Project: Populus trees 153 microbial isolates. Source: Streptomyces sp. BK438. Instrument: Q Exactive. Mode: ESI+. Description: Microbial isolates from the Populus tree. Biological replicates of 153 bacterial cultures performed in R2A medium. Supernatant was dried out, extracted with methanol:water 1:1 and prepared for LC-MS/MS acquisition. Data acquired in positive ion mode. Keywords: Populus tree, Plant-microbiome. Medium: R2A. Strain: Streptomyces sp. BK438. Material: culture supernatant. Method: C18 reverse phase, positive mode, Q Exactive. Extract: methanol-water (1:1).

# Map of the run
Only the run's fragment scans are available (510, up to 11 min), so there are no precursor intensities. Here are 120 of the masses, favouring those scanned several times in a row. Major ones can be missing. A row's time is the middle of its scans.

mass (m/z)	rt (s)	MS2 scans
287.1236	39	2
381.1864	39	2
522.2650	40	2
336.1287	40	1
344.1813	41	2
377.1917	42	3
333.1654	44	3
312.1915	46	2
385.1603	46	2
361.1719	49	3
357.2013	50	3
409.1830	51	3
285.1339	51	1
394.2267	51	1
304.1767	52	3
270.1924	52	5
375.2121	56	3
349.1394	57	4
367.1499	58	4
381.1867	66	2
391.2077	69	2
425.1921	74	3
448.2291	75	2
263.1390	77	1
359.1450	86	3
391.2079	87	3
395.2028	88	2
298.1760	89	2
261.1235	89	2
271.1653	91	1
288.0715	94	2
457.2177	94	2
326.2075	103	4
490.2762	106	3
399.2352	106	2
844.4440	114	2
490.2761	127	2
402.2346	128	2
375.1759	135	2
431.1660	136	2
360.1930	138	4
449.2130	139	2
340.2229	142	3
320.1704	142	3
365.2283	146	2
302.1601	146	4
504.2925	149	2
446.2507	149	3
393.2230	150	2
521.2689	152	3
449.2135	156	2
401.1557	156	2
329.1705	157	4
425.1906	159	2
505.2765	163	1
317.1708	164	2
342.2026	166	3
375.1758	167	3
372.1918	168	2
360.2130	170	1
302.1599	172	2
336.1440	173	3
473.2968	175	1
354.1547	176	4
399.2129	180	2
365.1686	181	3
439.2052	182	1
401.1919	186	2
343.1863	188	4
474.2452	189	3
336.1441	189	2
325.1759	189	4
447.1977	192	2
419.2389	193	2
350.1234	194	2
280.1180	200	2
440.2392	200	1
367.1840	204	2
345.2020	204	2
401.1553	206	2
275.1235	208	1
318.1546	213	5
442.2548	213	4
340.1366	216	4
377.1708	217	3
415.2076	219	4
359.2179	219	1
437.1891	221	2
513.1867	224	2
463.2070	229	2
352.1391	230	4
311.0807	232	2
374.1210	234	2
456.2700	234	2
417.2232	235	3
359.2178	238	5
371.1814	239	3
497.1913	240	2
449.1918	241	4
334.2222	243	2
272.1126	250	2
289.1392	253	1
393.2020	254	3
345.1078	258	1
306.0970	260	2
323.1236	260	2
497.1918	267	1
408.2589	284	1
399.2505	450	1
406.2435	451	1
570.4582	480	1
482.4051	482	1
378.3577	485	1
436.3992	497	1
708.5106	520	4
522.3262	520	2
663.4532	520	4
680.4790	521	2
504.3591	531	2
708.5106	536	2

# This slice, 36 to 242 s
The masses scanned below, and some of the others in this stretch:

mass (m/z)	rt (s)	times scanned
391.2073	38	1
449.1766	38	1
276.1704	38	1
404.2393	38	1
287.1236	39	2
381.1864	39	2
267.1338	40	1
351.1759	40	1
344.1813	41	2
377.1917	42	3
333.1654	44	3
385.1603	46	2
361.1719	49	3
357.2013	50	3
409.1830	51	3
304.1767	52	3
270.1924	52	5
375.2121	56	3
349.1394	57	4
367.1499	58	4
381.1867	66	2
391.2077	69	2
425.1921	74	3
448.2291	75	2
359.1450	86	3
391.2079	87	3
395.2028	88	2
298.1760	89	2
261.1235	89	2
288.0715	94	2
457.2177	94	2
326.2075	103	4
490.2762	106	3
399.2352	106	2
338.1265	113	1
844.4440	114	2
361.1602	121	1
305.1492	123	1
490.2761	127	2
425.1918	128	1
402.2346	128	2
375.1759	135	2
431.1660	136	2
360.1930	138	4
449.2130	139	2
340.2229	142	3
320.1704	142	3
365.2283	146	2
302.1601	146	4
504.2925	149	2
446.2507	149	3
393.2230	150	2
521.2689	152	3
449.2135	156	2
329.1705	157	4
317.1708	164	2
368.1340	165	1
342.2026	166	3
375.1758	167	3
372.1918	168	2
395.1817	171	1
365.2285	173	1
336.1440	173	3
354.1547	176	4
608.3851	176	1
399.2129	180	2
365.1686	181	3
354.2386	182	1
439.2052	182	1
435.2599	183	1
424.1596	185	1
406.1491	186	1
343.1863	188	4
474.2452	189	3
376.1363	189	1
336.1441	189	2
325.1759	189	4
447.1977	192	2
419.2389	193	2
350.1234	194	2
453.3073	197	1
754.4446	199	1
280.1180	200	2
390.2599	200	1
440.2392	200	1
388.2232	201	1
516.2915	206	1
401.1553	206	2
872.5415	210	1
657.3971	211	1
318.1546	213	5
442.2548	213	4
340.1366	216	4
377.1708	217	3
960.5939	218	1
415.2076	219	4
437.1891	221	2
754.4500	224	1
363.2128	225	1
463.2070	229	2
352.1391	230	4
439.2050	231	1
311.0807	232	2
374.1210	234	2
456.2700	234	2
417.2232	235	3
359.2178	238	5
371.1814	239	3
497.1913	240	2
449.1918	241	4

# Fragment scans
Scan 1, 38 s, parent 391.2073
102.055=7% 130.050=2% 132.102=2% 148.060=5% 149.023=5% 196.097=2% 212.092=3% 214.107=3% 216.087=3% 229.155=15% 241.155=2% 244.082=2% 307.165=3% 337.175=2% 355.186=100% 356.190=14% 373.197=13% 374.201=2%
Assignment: Likely formula C17H30N2O8 ([M+H]+, ion C17H31N2O8+). Confidence 0.96. Likely class: Carboxylic acids and derivatives.
Possible structures for C17H30N2O8 [M+H]+ (probability):
  CC(C)CC(NC(=O)C1CCCN1CC(=O)C(O)C(O)C(O)CO)C(=O)O (in silico), p=0.11
  CCC(C)C(NC(=O)C1CCCN1CC(=O)C(O)C(O)C(O)CO)C(=O)O (in silico), p=0.03
  none of these, p=0.86
Fragment ions:
  m/z 102.055 C4H8NO2+
  m/z 148.060 C5H10NO4+
  m/z 149.023 C8H5O3+
  m/z 229.155 C11H21N2O3+
  m/z 355.186 C17H27N2O6+ loss of 2 H2O
  m/z 373.197 C17H29N2O7+ loss of H2O

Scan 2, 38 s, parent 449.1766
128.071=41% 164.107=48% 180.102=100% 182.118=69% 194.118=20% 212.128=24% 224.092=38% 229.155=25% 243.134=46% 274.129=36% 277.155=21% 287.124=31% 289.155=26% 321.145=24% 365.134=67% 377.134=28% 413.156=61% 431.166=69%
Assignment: Likely formula C18H28N2O11 ([M+H]+, ion C18H29N2O11+). Confidence 0.89.
Fragment ions:
  m/z 128.071 C6H10NO2+
  m/z 164.107 C10H14NO+
  m/z 180.102 C10H14NO2+
  m/z 182.118 C10H16NO2+
  m/z 194.118 C11H16NO2+
  m/z 212.128 C11H18NO3+
  m/z 224.092 C11H14NO4+
  m/z 229.155 C11H21N2O3+
  m/z 243.134 C11H19N2O4+
  m/z 274.129 C12H20NO6+
  m/z 277.155 C15H21N2O3+
  m/z 287.124 C12H19N2O6+
  m/z 289.155 C16H21N2O3+
  m/z 321.145 C16H21N2O5+
  m/z 365.134 C17H21N2O7+
  m/z 377.134 C18H21N2O7+
  m/z 413.156 C18H25N2O9+ loss of 2 H2O
  m/z 431.166 C18H27N2O10+ loss of H2O

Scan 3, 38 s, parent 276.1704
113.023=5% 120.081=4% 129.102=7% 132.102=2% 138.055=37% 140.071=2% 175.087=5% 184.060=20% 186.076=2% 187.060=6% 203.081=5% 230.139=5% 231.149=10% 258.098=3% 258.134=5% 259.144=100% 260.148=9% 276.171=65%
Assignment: Composition C15H22N3O2+; not identified further. Confidence 0.99. Likely class: Carboxylic acids and derivatives.
Possible structures for C15H21N3O2 [M+H]+ (probability):
  3-(4-aminobutyl)-6-benzylpiperazine-2,5-dione, NCCCCC1NC(=O)C(Cc2ccccc2)NC1=O, p=0.39
  none of these, p=0.61
Fragment ions:
  m/z 120.081 C8H10N+
  m/z 129.102 C6H13N2O+
  m/z 138.055 C7H8NO2+
  m/z 175.087 C10H11N2O+
  m/z 203.081 C11H11N2O2+ loss of C4H11N
  m/z 231.149 C14H19N2O+ loss of CH3NO
  m/z 259.144 C15H19N2O2+ loss of NH3
  m/z 276.171 C15H22N3O2+ precursor

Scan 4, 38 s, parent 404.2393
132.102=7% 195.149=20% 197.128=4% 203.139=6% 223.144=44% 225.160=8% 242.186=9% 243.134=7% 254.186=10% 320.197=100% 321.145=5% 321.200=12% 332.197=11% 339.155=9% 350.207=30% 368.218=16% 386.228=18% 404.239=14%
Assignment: Likely formula C18H33N3O7 ([M+H]+, ion C18H34N3O7+). Confidence 0.81.
Fragment ions:
  m/z 132.102 C6H14NO2+
  m/z 195.149 C11H19N2O+
  m/z 197.128 C10H17N2O2+
  m/z 203.139 C9H19N2O3+
  m/z 223.144 C12H19N2O2+
  m/z 225.160 C12H21N2O2+
  m/z 242.186 C12H24N3O2+
  m/z 243.134 C11H19N2O4+
  m/z 254.186 C13H24N3O2+
  m/z 320.197 C17H26N3O3+
  m/z 332.197 C18H26N3O3+
  m/z 350.207 C18H28N3O4+ loss of 3 H2O
  m/z 368.218 C18H30N3O5+ loss of 2 H2O
  m/z 386.228 C18H32N3O6+ loss of H2O
  m/z 404.239 C18H34N3O7+ precursor

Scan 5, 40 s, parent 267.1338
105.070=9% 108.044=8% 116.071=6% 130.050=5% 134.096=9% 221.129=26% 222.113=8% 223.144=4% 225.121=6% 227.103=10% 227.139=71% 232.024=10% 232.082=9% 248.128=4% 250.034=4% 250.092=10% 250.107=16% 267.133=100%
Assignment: Composition C13H19N2O4+; not identified further. Confidence 0.98.
Fragment ions:
  m/z 105.070 C8H9+
  m/z 108.044 C6H6NO+
  m/z 116.071 C5H10NO2+
  m/z 130.050 C5H8NO3+
  m/z 134.096 C9H12N+
  m/z 221.129 C12H17N2O2+ loss of CH2O2
  m/z 222.113 C12H16NO3+ loss of CH3NO
  m/z 223.144 C12H19N2O2+ loss of CO2
  m/z 227.103 C10H15N2O4+ loss of C3H4
  m/z 267.133 C13H19N2O4+ precursor

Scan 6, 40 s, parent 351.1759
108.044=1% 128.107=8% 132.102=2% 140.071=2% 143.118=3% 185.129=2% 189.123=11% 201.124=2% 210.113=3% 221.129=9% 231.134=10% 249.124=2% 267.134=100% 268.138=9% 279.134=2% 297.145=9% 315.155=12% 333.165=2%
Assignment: Likely formula C14H26N2O8 ([M+H]+, ion C14H27N2O8+). Confidence 0.96. Likely class: Carboxylic acids and derivatives.
Fragment ions:
  m/z 128.107 C7H14NO+
  m/z 189.123 C8H17N2O3+
  m/z 221.129 C12H17N2O2+
  m/z 231.134 C10H19N2O4+
  m/z 267.134 C13H19N2O4+
  m/z 297.145 C14H21N2O5+ loss of 3 H2O
  m/z 315.155 C14H23N2O6+ loss of 2 H2O

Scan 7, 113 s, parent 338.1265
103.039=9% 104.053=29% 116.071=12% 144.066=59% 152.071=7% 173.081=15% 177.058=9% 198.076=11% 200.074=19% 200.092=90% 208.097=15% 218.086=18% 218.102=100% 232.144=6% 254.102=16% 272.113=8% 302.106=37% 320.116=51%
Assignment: Likely formula C13H23NO7S ([M+H]+, ion C13H24NO7S+). Confidence 0.90.
Fragment ions:
  m/z 103.039 C4H7O3+
  m/z 104.053 C4H10NS+
  m/z 116.071 C5H10NO2+
  m/z 144.066 C6H10NO3+
  m/z 152.071 C8H10NO2+
  m/z 173.081 C8H13O4+
  m/z 177.058 C7H13O3S+
  m/z 198.076 C9H12NO4+
  m/z 200.074 C9H14NO2S+
  m/z 200.092 C9H14NO4+
  m/z 208.097 C11H14NO3+
  m/z 218.102 C9H16NO5+
  m/z 254.102 C12H16NO5+
  m/z 272.113 C12H18NO6+
  m/z 302.106 C13H20NO5S+ loss of 2 H2O
  m/z 320.116 C13H22NO6S+ loss of H2O

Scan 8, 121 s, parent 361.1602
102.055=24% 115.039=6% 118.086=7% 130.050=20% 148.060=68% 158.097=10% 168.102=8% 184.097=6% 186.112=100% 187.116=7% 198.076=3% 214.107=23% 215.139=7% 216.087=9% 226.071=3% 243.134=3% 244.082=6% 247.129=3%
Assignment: Likely formula C15H24N2O8 ([M+H]+, ion C15H25N2O8+). Confidence 0.96. Likely class: Carboxylic acids and derivatives.
Fragment ions:
  m/z 102.055 C4H8NO2+
  m/z 115.039 C5H7O3+
  m/z 118.086 C5H12NO2+
  m/z 130.050 C5H8NO3+
  m/z 148.060 C5H10NO4+
  m/z 158.097 C11H12N+
  m/z 168.102 C9H14NO2+
  m/z 184.097 C9H14NO3+
  m/z 186.112 C9H16NO3+
  m/z 214.107 C10H16NO4+
  m/z 215.139 C10H19N2O3+
  m/z 216.087 C9H14NO5+
  m/z 244.082 C10H14NO6+

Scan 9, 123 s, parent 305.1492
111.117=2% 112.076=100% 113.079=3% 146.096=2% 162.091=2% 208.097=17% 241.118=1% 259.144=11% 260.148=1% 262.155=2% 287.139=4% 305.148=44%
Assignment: Likely formula C16H20N2O4 ([M+H]+, ion C16H21N2O4+). Confidence 0.97. Likely class: Carboxylic acids and derivatives.
Possible structures for C16H20N2O4 [M+H]+ (probability):
  CC(=O)N1CCCC1C(=O)NC(Cc1ccccc1)C(=O)O, p=0.23
  CC(=O)NC(Cc1ccccc1)C(=O)N1CCCC1C(=O)O, p=0.04
  none of these, p=0.73
Fragment ions:
  m/z 112.076 C6H10NO+
  m/z 208.097 C11H14NO3+ loss of C5H7NO
  m/z 259.144 C15H19N2O2+ loss of CH2O2
  m/z 287.139 C16H19N2O3+ loss of H2O
  m/z 305.148 C16H21N2O4+ precursor

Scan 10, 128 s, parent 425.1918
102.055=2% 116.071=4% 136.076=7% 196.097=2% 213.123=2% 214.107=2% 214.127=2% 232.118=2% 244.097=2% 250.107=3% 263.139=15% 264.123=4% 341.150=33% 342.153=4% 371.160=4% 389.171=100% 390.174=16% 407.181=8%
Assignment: Likely formula C20H28N2O8 ([M+H]+, ion C20H29N2O8+). Confidence 0.94. Likely class: Carboxylic acids and derivatives.
Possible structures for C20H28N2O8 [M+H]+ (probability):
  O=C(O)C(Cc1ccccc1)NC(=O)C1CCCN1CC(=O)C(O)C(O)C(O)CO (in silico), p=0.07
  O=C(O)C(Cc1ccccc1)NC(=O)C1CCCN1CC1(O)OC(CO)C(O)C1O (in silico), p=0.06
  none of these, p=0.87
Fragment ions:
  m/z 116.071 C5H10NO2+
  m/z 136.076 C8H10NO+
  m/z 263.139 C14H19N2O3+
  m/z 264.123 C14H18NO4+
  m/z 341.150 C19H21N2O4+
  m/z 371.160 C20H23N2O5+ loss of 3 H2O
  m/z 389.171 C20H25N2O6+ loss of 2 H2O
  m/z 407.181 C20H27N2O7+ loss of H2O

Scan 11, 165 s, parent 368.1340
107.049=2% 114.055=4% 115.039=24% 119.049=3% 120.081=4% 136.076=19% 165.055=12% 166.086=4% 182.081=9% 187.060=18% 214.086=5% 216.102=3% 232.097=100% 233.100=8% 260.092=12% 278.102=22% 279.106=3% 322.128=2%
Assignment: Level 4: C17H22NO8+.
Fragment ions:
  m/z 115.039 C5H7O3+
  m/z 136.076 C8H10NO+
  m/z 165.055 C9H9O3+
  m/z 182.081 C9H12NO3+
  m/z 187.060 C8H11O5+
  m/z 214.086 C13H12NO2+
  m/z 232.097 C13H14NO3+
  m/z 260.092 C14H14NO4+
  m/z 278.102 C14H16NO5+ loss of C3H6O3

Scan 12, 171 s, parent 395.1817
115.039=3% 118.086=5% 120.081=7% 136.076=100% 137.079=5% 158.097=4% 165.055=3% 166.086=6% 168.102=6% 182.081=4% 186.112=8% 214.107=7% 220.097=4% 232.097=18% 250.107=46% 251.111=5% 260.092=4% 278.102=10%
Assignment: Likely formula C19H26N2O7 ([M+H]+, ion C19H27N2O7+). Confidence 0.97. Likely class: Carboxylic acids and derivatives.
Fragment ions:
  m/z 118.086 C5H12NO2+
  m/z 120.081 C8H10N+
  m/z 136.076 C8H10NO+
  m/z 166.086 C9H12NO2+
  m/z 168.102 C9H14NO2+
  m/z 182.081 C9H12NO3+
  m/z 186.112 C9H16NO3+
  m/z 214.107 C10H16NO4+
  m/z 232.097 C13H14NO3+
  m/z 250.107 C13H16NO4+
  m/z 260.092 C14H14NO4+
  m/z 278.102 C14H16NO5+

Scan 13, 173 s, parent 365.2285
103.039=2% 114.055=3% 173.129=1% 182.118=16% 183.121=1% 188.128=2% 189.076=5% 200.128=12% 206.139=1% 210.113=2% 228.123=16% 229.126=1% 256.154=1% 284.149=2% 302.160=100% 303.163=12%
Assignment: Best ion formula, uncertain: C16H33N2O7+. Confidence 0.55.
Fragment ions:
  m/z 182.118 C10H16NO2+
  m/z 189.076 C8H13O5+
  m/z 200.128 C10H18NO3+
  m/z 302.160 C14H24NO6+

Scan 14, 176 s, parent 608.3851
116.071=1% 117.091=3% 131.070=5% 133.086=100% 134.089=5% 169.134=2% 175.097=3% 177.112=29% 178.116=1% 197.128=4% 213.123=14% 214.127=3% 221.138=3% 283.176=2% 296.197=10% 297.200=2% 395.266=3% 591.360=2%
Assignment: Likely HO-PEG13-OH, OCCOCCOCCOCCOCCOCCOCCOCCOCCOCCOCCOCCOCCO (C26H54O14, [M+NH4]+). Confidence 0.90. Likely class: Organooxygen compounds.
Possible structures for C26H54O14 [M+NH4]+ (probability):
  HO-PEG13-OH, OCCOCCOCCOCCOCCOCCOCCOCCOCCOCCOCCOCCOCCO, p=0.90
  none of these, p=0.10
Fragment ions:
  m/z 131.070 C6H11O3+
  m/z 133.086 C6H13O3+ (piece *CCOCCOCCO)
  m/z 177.112 C8H17O4+ (piece *CCOCCOCCOCCO)

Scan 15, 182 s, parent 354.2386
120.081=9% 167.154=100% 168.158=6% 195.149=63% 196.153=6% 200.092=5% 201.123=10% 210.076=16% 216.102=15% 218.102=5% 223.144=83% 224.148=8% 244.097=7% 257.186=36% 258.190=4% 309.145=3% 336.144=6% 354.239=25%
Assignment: Likely formula C18H31N3O4 ([M+H]+, ion C18H32N3O4+). Confidence 0.85.
Fragment ions:
  m/z 120.081 C8H10N+
  m/z 167.154 C10H19N2+
  m/z 195.149 C11H19N2O+
  m/z 200.092 C9H14NO4+
  m/z 201.123 C9H17N2O3+
  m/z 210.076 C10H12NO4+
  m/z 223.144 C12H19N2O2+
  m/z 257.186 C13H25N2O3+ loss of C5H7NO
  m/z 354.239 C18H32N3O4+ precursor

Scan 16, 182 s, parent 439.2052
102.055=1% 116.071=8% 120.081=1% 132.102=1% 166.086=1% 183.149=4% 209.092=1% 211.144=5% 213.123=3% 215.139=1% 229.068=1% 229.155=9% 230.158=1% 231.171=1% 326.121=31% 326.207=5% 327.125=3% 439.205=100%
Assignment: Best ion formula, uncertain: C19H32N2NaO8+. This ion alone may not settle the call. Confidence 0.83.
Fragment ions:
  m/z 116.071 C5H10NO2+
  m/z 183.149 C10H19N2O+
  m/z 211.144 C11H19N2O2+
  m/z 213.123 C10H17N2O3+
  m/z 229.155 C11H21N2O3+
  m/z 231.171 C11H23N2O3+
  m/z 326.121 C13H21NNaO7+
  m/z 439.205 C19H32N2NaO8+ precursor

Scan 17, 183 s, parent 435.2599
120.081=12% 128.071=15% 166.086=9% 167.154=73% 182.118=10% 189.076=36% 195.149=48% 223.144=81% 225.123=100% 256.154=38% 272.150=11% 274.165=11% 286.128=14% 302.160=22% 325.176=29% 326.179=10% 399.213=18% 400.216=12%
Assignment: Likely formula C22H34N4O5 ([M+H]+, ion C22H35N4O5+). A better scan would help confirm this. Confidence 0.73.
Fragment ions:
  m/z 120.081 C8H10N+
  m/z 128.071 C6H10NO2+
  m/z 166.086 C9H12NO2+
  m/z 167.154 C10H19N2+
  m/z 182.118 C10H16NO2+
  m/z 189.076 C8H13O5+
  m/z 195.149 C11H19N2O+
  m/z 223.144 C12H19N2O2+
  m/z 225.123 C11H17N2O3+
  m/z 256.154 C13H22NO4+
  m/z 272.150 C13H22NO5+
  m/z 274.165 C13H24NO5+
  m/z 286.128 C11H18N4O5+•
  m/z 302.160 C12H22N4O5+•
  m/z 325.176 C16H25N2O5+

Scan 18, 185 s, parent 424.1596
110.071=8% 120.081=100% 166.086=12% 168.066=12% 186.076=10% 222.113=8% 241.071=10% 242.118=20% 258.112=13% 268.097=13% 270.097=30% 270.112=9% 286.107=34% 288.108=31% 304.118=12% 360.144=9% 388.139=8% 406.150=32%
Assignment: Likely formula C20H25NO9 ([M+H]+, ion C20H26NO9+). Confidence 0.88. Likely class: Carboxylic acids and derivatives.
Fragment ions:
  m/z 120.081 C8H10N+
  m/z 166.086 C9H12NO2+
  m/z 168.066 C8H10NO3+
  m/z 186.076 C8H12NO4+
  m/z 222.113 C12H16NO3+
  m/z 241.071 C11H13O6+
  m/z 242.118 C15H16NO2+
  m/z 258.112 C15H16NO3+
  m/z 270.097 C12H16NO6+
  m/z 270.112 C16H16NO3+
  m/z 286.107 C16H16NO4+
  m/z 288.108 C12H18NO7+
  m/z 304.118 C16H18NO5+
  m/z 360.144 C19H22NO6+ loss of CH2O2 + H2O
  m/z 388.139 C20H22NO7+ loss of 2 H2O
  m/z 406.150 C20H24NO8+ loss of H2O

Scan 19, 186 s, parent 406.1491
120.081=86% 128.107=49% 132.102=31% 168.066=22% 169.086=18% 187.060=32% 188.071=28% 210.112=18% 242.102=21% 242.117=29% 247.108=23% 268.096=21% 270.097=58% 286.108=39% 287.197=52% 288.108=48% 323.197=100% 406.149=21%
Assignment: Elutes with scan 18, and together they fit one molecule, C20H25NO9, as [M+H]+ there and [M+H-H2O]+ here. That would make the ion C20H24NO8+.
Fragment ions:
  m/z 120.081 C8H10N+
  m/z 128.107 C7H14NO+
  m/z 132.102 C6H14NO2+
  m/z 168.066 C8H10NO3+
  m/z 169.086 C9H13O3+
  m/z 187.060 C8H11O5+
  m/z 188.071 C11H10NO2+
  m/z 210.112 C11H16NO3+
  m/z 242.102 C11H16NO5+
  m/z 242.117 C15H16NO2+
  m/z 268.096 C16H14NO3+
  m/z 270.097 C12H16NO6+
  m/z 286.108 C16H16NO4+
  m/z 288.108 C12H18NO7+
  m/z 406.149 C20H24NO8+ precursor

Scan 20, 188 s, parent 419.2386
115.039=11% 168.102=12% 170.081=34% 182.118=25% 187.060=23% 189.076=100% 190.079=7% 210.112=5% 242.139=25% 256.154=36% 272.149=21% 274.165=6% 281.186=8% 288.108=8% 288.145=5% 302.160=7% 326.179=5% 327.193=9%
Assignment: Best ion formula, uncertain: C19H35N2O8+. Confidence 0.65.
Fragment ions:
  m/z 115.039 C5H7O3+
  m/z 168.102 C9H14NO2+
  m/z 170.081 C8H12NO3+
  m/z 182.118 C10H16NO2+
  m/z 187.060 C8H11O5+
  m/z 189.076 C8H13O5+
  m/z 210.112 C11H16NO3+
  m/z 242.139 C12H20NO4+
  m/z 256.154 C13H22NO4+
  m/z 272.149 C13H22NO5+
  m/z 274.165 C13H24NO5+
  m/z 281.186 C15H25N2O3+
  m/z 288.108 C12H18NO7+
  m/z 288.145 C13H22NO6+
  m/z 302.160 C14H24NO6+
  m/z 327.193 C16H27N2O5+ loss of C3H8O3

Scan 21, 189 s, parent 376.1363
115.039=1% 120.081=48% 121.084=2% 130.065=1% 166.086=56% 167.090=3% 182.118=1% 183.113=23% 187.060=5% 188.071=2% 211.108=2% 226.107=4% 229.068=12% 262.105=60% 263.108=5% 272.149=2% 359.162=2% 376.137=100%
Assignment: Likely formula C17H23NO7 ([M+Na]+, ion C17H23NNaO7+). Confidence 0.82. Likely class: Carboxylic acids and derivatives. A better scan would help confirm this.
Fragment ions:
  m/z 120.081 C8H10N+
  m/z 166.086 C9H12NO2+
  m/z 187.060 C8H11O5+
  m/z 226.107 C11H16NO4+
  m/z 229.068 C8H14NaO6+
  m/z 262.105 C12H17NNaO4+
  m/z 376.137 C17H23NNaO7+ precursor

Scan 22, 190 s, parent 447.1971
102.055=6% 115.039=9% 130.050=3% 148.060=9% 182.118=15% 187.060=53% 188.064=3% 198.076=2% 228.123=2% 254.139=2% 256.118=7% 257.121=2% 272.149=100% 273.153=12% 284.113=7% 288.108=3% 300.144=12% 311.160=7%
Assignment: Low-mass fragments fit 115.039 C5H7O3+, 102.055 C4H8NO2+.

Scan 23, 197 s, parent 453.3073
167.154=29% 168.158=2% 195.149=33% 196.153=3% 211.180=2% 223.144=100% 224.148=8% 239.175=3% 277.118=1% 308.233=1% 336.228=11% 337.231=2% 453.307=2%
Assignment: Likely formula C23H40N4O5 ([M+H]+, ion C23H41N4O5+). Confidence 0.73.
Fragment ions:
  m/z 167.154 C10H19N2+
  m/z 195.149 C11H19N2O+
  m/z 223.144 C12H19N2O2+
  m/z 336.228 C18H30N3O3+
  m/z 453.307 C23H41N4O5+ precursor

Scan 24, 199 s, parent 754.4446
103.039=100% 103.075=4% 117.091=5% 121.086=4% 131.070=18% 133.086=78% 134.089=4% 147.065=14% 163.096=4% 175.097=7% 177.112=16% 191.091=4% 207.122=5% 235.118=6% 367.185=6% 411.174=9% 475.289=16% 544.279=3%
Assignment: Likely formula C32H64O18 ([M+NH4]+, ion C32H68NO18+). Confidence 0.85.
Fragment ions:
  m/z 103.039 C4H7O3+
  m/z 117.091 C6H13O2+
  m/z 131.070 C6H11O3+
  m/z 133.086 C6H13O3+
  m/z 147.065 C6H11O4+
  m/z 163.096 C7H15O4+
  m/z 175.097 C8H15O4+
  m/z 177.112 C8H17O4+
  m/z 191.091 C8H15O5+
  m/z 207.122 C9H19O5+
  m/z 235.118 C10H19O6+

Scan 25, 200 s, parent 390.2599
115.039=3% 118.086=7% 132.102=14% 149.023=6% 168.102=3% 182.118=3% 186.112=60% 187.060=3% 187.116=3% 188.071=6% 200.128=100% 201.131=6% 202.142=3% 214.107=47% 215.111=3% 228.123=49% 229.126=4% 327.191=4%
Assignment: Formula candidates: C18H36N3O6+ 0.28. Low-mass fragments fit 132.102 C6H14NO2+, 118.086 C5H12NO2+.

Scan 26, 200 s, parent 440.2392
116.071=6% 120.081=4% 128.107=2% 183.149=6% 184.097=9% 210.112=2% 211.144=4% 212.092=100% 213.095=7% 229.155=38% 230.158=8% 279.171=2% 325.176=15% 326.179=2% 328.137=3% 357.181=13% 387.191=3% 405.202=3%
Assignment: Likely formula C21H33N3O7 ([M+H]+, ion C21H34N3O7+). Confidence 0.97.
Fragment ions:
  m/z 116.071 C5H10NO2+
  m/z 183.149 C10H19N2O+
  m/z 184.097 C9H14NO3+
  m/z 212.092 C10H14NO4+
  m/z 229.155 C11H21N2O3+
  m/z 325.176 C16H25N2O5+
  m/z 357.181 C20H25N2O4+

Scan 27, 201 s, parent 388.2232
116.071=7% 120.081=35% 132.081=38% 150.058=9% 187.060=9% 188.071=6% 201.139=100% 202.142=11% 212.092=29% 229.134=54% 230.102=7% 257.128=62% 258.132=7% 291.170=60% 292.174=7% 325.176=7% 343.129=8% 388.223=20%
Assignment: Likely formula C21H29N3O4 ([M+H]+, ion C21H30N3O4+). Confidence 0.84. Likely class: Carboxylic acids and derivatives.
Fragment ions:
  m/z 116.071 C5H10NO2+
  m/z 120.081 C8H10N+
  m/z 132.081 C9H10N+
  m/z 188.071 C11H10NO2+
  m/z 201.139 C13H17N2+
  m/z 212.092 C10H14NO4+
  m/z 229.134 C14H17N2O+
  m/z 257.128 C15H17N2O2+
  m/z 291.170 C16H23N2O3+ loss of C5H7NO
  m/z 388.223 C21H30N3O4+ precursor

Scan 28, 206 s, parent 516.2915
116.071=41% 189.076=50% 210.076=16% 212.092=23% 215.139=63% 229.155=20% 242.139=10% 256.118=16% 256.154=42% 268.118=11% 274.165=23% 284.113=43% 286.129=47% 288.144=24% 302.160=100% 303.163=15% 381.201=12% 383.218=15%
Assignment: Likely formula C24H41N3O9 ([M+H]+, ion C24H42N3O9+). Confidence 0.75.
Fragment ions:
  m/z 116.071 C5H10NO2+
  m/z 189.076 C8H13O5+
  m/z 210.076 C10H12NO4+
  m/z 212.092 C10H14NO4+
  m/z 215.139 C10H19N2O3+
  m/z 229.155 C11H21N2O3+
  m/z 242.139 C12H20NO4+
  m/z 256.118 C12H18NO5+
  m/z 256.154 C13H22NO4+
  m/z 268.118 C13H18NO5+
  m/z 274.165 C13H24NO5+
  m/z 284.113 C13H18NO6+
  m/z 286.129 C13H20NO6+
  m/z 288.144 C13H22NO6+
  m/z 302.160 C14H24NO6+
  m/z 381.201 C19H29N2O6+
  m/z 383.218 C19H31N2O6+

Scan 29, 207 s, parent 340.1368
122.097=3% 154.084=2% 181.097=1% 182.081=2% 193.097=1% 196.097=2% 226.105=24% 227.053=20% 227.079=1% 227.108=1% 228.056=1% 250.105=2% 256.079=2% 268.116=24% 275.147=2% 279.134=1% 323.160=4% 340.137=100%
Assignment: Likely formula C14H23NO7 ([M+Na]+, ion C14H23NNaO7+). Confidence 0.92. Likely class: Carboxylic acids and derivatives.
Fragment ions:
  m/z 122.097 C8H12N+
  m/z 154.084 C6H13NNaO2+
  m/z 182.081 C9H12NO3+
  m/z 196.097 C10H14NO3+
  m/z 226.105 C9H17NNaO4+
  m/z 227.053 C8H12NaO6+
  m/z 250.105 C11H17NNaO4+ loss of C3H6O3
  m/z 256.079 C9H15NNaO6+ loss of C5H8O
  m/z 268.116 C11H19NNaO5+ loss of C3H4O2
  m/z 340.137 C14H23NNaO7+ precursor

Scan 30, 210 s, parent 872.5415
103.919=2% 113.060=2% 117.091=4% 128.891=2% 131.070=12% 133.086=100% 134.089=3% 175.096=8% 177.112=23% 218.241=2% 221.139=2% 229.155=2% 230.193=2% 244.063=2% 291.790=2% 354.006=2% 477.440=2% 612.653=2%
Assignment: Likely formula C38H78O20 ([M+NH4]+, ion C38H82NO20+). Confidence 0.89. Likely class: Organooxygen compounds.
Possible structures for C38H78O20 [M+NH4]+ (probability):
  OCCOCCOCCOCCOCCOCCOCCOCCOCCOCCOCCOCCOCCOCCOCCOCCOCCOCCOCCO, p=0.47
  none of these, p=0.53
Fragment ions:
  m/z 131.070 C6H11O3+
  m/z 133.086 C6H13O3+
  m/z 175.096 C8H15O4+
  m/z 177.112 C8H17O4+

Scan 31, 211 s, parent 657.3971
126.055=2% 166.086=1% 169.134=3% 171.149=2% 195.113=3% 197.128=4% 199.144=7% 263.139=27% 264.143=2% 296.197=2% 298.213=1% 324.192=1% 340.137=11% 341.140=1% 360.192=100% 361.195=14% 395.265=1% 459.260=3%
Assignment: [M+H]+ of C34H52N6O7; probably CC(C)C(N)C(=O)NC(C(=O)NC(C(=O)N1CCCC1C(=O)N1CCCC1C(=O)NC(Cc1ccccc1)C(=O)O)C(C)C)C(C)C or a near isomer. Confidence 0.72. Likely class: Polypeptides.
Fragment ions:
  m/z 197.128 C10H17N2O2+
  m/z 199.144 C10H19N2O2+
  m/z 263.139 C14H19N2O3+
  m/z 360.192 C19H26N3O4+

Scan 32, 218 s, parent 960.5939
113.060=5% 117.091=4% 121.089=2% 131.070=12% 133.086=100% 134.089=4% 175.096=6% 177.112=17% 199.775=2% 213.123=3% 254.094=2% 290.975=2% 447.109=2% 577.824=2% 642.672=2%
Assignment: Likely formula C42H86O22 ([M+NH4]+, ion C42H90NO22+). Confidence 0.89. Likely class: Organooxygen compounds.
Possible structures for C42H86O22 [M+NH4]+ (probability):
  OCCOCCOCCOCCOCCOCCOCCOCCOCCOCCOCCOCCOCCOCCOCCOCCOCCOCCOCCOCCOCCO, p=0.46
  none of these, p=0.54
Fragment ions:
  m/z 113.060 C6H9O2+
  m/z 117.091 C6H13O2+
  m/z 131.070 C6H11O3+
  m/z 133.086 C6H13O3+
  m/z 175.096 C8H15O4+
  m/z 177.112 C8H17O4+

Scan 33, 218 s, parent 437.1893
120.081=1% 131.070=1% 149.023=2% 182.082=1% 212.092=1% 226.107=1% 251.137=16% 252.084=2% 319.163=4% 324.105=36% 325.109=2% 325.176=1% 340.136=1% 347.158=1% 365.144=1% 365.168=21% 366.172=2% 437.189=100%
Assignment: Likely formula C19H30N2O8 ([M+Na]+, ion C19H30N2NaO8+). Confidence 0.98.
Fragment ions:
  m/z 149.023 C8H5O3+
  m/z 251.137 C11H20N2NaO3+
  m/z 252.084 C10H15NNaO5+
  m/z 319.163 C15H24N2NaO4+
  m/z 324.105 C13H19NNaO7+
  m/z 347.158 C16H24N2NaO5+ loss of C3H6O3
  m/z 365.168 C16H26N2NaO6+ loss of C3H4O2
  m/z 437.189 C19H30N2NaO8+ precursor

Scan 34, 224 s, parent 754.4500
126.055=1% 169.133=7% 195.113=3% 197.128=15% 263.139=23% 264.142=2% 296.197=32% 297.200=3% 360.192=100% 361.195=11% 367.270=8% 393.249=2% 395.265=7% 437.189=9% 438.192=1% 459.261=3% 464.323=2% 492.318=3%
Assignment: Likely formula C39H59N7O8 ([M+H]+, ion C39H60N7O8+). Confidence 0.88. Likely class: Polypeptides.
Possible structures for C39H59N7O8 [M+H]+ (probability):
  CC(C)C(N)C(=O)N1CCCC1C(=O)NC(C(=O)NC(C(=O)N1CCCC1C(=O)N1CCCC1C(=O)NC(Cc1ccccc1)C(=O)O)C(C)C)C(C)C (in silico), p=0.12
  none of these, p=0.88
Fragment ions:
  m/z 169.133 C9H17N2O+
  m/z 197.128 C10H17N2O2+
  m/z 263.139 C14H19N2O3+
  m/z 296.197 C15H26N3O3+
  m/z 360.192 C19H26N3O4+

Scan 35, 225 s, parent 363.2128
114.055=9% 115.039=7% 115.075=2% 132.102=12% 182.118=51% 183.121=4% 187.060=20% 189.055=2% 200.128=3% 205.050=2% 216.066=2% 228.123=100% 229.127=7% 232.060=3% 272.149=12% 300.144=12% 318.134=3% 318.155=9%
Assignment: Formula candidates: C16H31N2O7+ 0.48. Mass differences fit C3H9NO2 to 272.149. Low-mass fragments fit 132.102 C6H14NO2+, 115.039 C5H7O3+, 114.055 C5H8NO2+.

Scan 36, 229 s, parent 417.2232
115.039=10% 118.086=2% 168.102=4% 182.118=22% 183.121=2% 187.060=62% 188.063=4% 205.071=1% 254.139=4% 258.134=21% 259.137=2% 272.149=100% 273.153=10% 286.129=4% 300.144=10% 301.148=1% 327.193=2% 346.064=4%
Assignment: Likely formula C19H32N2O8 ([M+H]+, ion C19H33N2O8+). Confidence 0.90.
Fragment ions:
  m/z 115.039 C5H7O3+
  m/z 182.118 C10H16NO2+
  m/z 187.060 C8H11O5+
  m/z 258.134 C12H20NO5+
  m/z 272.149 C13H22NO5+
  m/z 286.129 C13H20NO6+
  m/z 300.144 C14H22NO6+

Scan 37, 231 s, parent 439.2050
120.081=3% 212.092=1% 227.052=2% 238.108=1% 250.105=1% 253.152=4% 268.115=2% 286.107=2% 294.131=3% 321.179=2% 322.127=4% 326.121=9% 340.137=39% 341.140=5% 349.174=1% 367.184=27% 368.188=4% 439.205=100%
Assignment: Elutes with scan 36, and the two masses fit one molecule, C19H32N2O8, as [M+H]+ there and [M+Na]+ here. The ion is then C19H32N2NaO8+.
Fragment ions:
  m/z 120.081 C8H10N+
  m/z 227.052 C8H12NaO6+
  m/z 253.152 C11H22N2NaO3+
  m/z 268.115 C11H19NNaO5+
  m/z 286.107 C16H16NO4+
  m/z 294.131 C13H21NNaO5+
  m/z 321.179 C15H26N2NaO4+
  m/z 322.127 C14H21NNaO6+
  m/z 326.121 C13H21NNaO7+
  m/z 340.137 C14H23NNaO7+ loss of C5H9NO
  m/z 367.184 C16H28N2NaO6+ loss of C3H4O2
  m/z 439.205 C19H32N2NaO8+ precursor

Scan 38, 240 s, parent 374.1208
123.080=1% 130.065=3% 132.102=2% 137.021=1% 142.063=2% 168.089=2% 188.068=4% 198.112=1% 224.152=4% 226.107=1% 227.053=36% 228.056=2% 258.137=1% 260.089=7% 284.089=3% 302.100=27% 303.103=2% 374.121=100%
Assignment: Likely formula C17H21NO7 ([M+Na]+, ion C17H21NNaO7+). Confidence 0.95. Likely class: Carboxylic acids and derivatives.
Fragment ions:
  m/z 130.065 C9H8N+
  m/z 132.102 C6H14NO2+
  m/z 142.063 C8H9NNa+
  m/z 188.068 C9H11NNaO2+
  m/z 227.053 C8H12NaO6+
  m/z 260.089 C12H15NNaO4+
  m/z 284.089 C14H15NNaO4+ loss of C3H6O3
  m/z 302.100 C14H17NNaO5+ loss of C3H4O2
  m/z 374.121 C17H21NNaO7+ precursor

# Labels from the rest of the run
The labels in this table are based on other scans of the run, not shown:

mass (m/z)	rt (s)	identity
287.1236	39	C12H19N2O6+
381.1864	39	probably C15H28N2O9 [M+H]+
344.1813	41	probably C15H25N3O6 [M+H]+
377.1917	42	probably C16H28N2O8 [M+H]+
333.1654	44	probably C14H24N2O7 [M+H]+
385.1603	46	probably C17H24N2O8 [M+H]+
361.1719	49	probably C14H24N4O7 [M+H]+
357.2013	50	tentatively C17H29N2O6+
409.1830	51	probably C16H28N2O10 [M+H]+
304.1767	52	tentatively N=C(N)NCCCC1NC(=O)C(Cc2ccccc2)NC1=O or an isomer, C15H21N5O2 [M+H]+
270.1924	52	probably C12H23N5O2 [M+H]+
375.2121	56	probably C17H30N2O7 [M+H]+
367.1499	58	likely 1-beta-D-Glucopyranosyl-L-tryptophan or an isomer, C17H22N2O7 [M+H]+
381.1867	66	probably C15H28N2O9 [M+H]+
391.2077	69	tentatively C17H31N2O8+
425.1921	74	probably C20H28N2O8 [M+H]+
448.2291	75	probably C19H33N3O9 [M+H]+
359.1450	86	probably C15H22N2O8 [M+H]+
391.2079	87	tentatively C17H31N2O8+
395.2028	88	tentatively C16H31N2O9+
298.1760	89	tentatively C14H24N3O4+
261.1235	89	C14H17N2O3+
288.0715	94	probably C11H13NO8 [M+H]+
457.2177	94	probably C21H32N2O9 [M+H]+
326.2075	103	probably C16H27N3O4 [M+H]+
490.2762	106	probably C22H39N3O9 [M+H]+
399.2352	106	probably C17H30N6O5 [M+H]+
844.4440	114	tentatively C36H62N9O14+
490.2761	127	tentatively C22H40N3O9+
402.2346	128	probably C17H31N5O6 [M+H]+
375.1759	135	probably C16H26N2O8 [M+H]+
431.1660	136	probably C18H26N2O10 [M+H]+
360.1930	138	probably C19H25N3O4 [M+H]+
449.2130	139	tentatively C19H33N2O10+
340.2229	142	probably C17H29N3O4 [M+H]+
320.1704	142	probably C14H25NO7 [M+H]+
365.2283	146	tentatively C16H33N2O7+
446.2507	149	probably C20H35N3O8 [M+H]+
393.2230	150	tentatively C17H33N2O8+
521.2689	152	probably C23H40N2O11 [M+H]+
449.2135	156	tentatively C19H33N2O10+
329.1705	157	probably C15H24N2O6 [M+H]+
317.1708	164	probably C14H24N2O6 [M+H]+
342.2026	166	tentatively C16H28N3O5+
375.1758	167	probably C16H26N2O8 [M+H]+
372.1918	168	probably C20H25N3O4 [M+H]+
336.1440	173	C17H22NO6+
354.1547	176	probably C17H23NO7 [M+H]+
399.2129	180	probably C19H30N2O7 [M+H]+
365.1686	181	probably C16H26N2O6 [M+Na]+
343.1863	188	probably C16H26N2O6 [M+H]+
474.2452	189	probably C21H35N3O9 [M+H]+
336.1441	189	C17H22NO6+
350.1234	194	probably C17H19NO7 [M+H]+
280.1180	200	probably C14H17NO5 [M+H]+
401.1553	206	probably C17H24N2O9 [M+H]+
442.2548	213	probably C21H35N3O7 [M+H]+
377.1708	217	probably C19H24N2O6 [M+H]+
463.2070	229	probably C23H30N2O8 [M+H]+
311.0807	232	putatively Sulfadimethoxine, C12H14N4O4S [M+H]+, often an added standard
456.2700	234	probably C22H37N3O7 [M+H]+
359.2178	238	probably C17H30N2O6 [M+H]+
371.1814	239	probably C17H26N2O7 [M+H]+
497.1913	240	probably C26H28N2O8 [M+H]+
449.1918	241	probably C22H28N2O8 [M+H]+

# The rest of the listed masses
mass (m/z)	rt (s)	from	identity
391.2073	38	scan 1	probably C17H30N2O8 [M+H]+
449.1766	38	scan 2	probably C18H28N2O11 [M+H]+
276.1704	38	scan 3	C15H22N3O2+
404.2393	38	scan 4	probably C18H33N3O7 [M+H]+
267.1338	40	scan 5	C13H19N2O4+
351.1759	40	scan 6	probably C14H26N2O8 [M+H]+
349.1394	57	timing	probably [M+H-H2O]+ of the molecule that gives 367.1499 (likely 1-beta-D-Glucopyranosyl-L-tryptophan or an isomer)
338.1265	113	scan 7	probably C13H23NO7S [M+H]+
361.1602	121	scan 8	probably C15H24N2O8 [M+H]+
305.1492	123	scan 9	probably C16H20N2O4 [M+H]+
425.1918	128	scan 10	probably C20H28N2O8 [M+H]+
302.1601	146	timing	probably [M+H-H2O]+ of the molecule that gives 320.1704 (C14H25NO7)
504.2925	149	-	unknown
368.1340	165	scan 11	C17H22NO8+
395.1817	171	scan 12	probably C19H26N2O7 [M+H]+
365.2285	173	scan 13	tentatively C16H33N2O7+
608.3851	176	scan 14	likely HO-PEG13-OH, C26H54O14 [M+NH4]+, usually a lab contaminant
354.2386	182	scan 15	probably C18H31N3O4 [M+H]+
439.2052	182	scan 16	tentatively C19H32N2NaO8+
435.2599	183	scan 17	probably C22H34N4O5 [M+H]+
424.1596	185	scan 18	probably C20H25NO9 [M+H]+
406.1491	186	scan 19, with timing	probably [M+H-H2O]+ of the molecule that gives 424.1596 (C20H25NO9)
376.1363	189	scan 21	probably C17H23NO7 [M+Na]+
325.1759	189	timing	probably [M+H-H2O]+ of the molecule that gives 343.1863 (C16H26N2O6)
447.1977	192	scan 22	unknown
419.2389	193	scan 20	tentatively C19H35N2O8+
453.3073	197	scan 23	probably C23H40N4O5 [M+H]+
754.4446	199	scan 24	probably C32H64O18 [M+NH4]+
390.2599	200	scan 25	unknown
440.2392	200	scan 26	probably C21H33N3O7 [M+H]+
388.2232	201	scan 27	probably C21H29N3O4 [M+H]+
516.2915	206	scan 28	probably C24H41N3O9 [M+H]+
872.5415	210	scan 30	probably C38H78O20 [M+NH4]+
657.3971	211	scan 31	likely CC(C)C(N)C(=O)NC(C(=O)NC(C(=O)N1CCCC1C(=O)N1CCCC1C(=O)NC(Cc1ccccc1)C(=O)O)C(C)C)C(C)C or an isomer, C34H52N6O7 [M+H]+
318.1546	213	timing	probably [M+H]+ of the molecule that gives 340.1366 (C14H23NO7)
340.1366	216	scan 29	probably C14H23NO7 [M+Na]+
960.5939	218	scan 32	probably C42H86O22 [M+NH4]+
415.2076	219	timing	probably [M+H]+ of the molecule that gives 437.1891 (C19H30N2O8)
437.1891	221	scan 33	probably C19H30N2O8 [M+Na]+
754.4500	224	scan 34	probably C39H59N7O8 [M+H]+
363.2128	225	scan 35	unknown
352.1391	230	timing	probably [M+H]+ of the molecule that gives 374.1210 (C17H21NO7)
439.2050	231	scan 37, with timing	probably [M+Na]+ of the molecule that gives 417.2232 (C19H32N2O8)
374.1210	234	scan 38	probably C17H21NO7 [M+Na]+
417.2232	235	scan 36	probably C19H32N2O8 [M+H]+

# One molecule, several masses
- At 58 s, 2 masses probably come from one molecule, likely 1-beta-D-Glucopyranosyl-L-tryptophan or an isomer (C17H22N2O7): 367.1499 [M+H]+ and 349.1394 [M+H-H2O]+.
- At 142 s, 2 masses probably come from one molecule, C14H25NO7: 320.1704 [M+H]+ and 302.1601 [M+H-H2O]+.
- At 185 s, 2 masses probably come from one molecule, C20H25NO9: 424.1596 [M+H]+ and 406.1491 [M+H-H2O]+.
- At 188 s, 2 masses probably come from one molecule, C16H26N2O6: 343.1863 [M+H]+ and 325.1759 [M+H-H2O]+.
- At 216 s, 2 masses probably come from one molecule, C14H23NO7: 340.1366 [M+Na]+ and 318.1546 [M+H]+.
- At 221 s, 2 masses probably come from one molecule, C19H30N2O8: 437.1891 [M+Na]+ and 415.2076 [M+H]+.
- At 234 s, 2 masses probably come from one molecule, C17H21NO7: 374.1210 [M+Na]+ and 352.1391 [M+H]+.
- At 235 s, 2 masses probably come from one molecule, C19H32N2O8: 417.2232 [M+H]+ and 439.2050 [M+Na]+.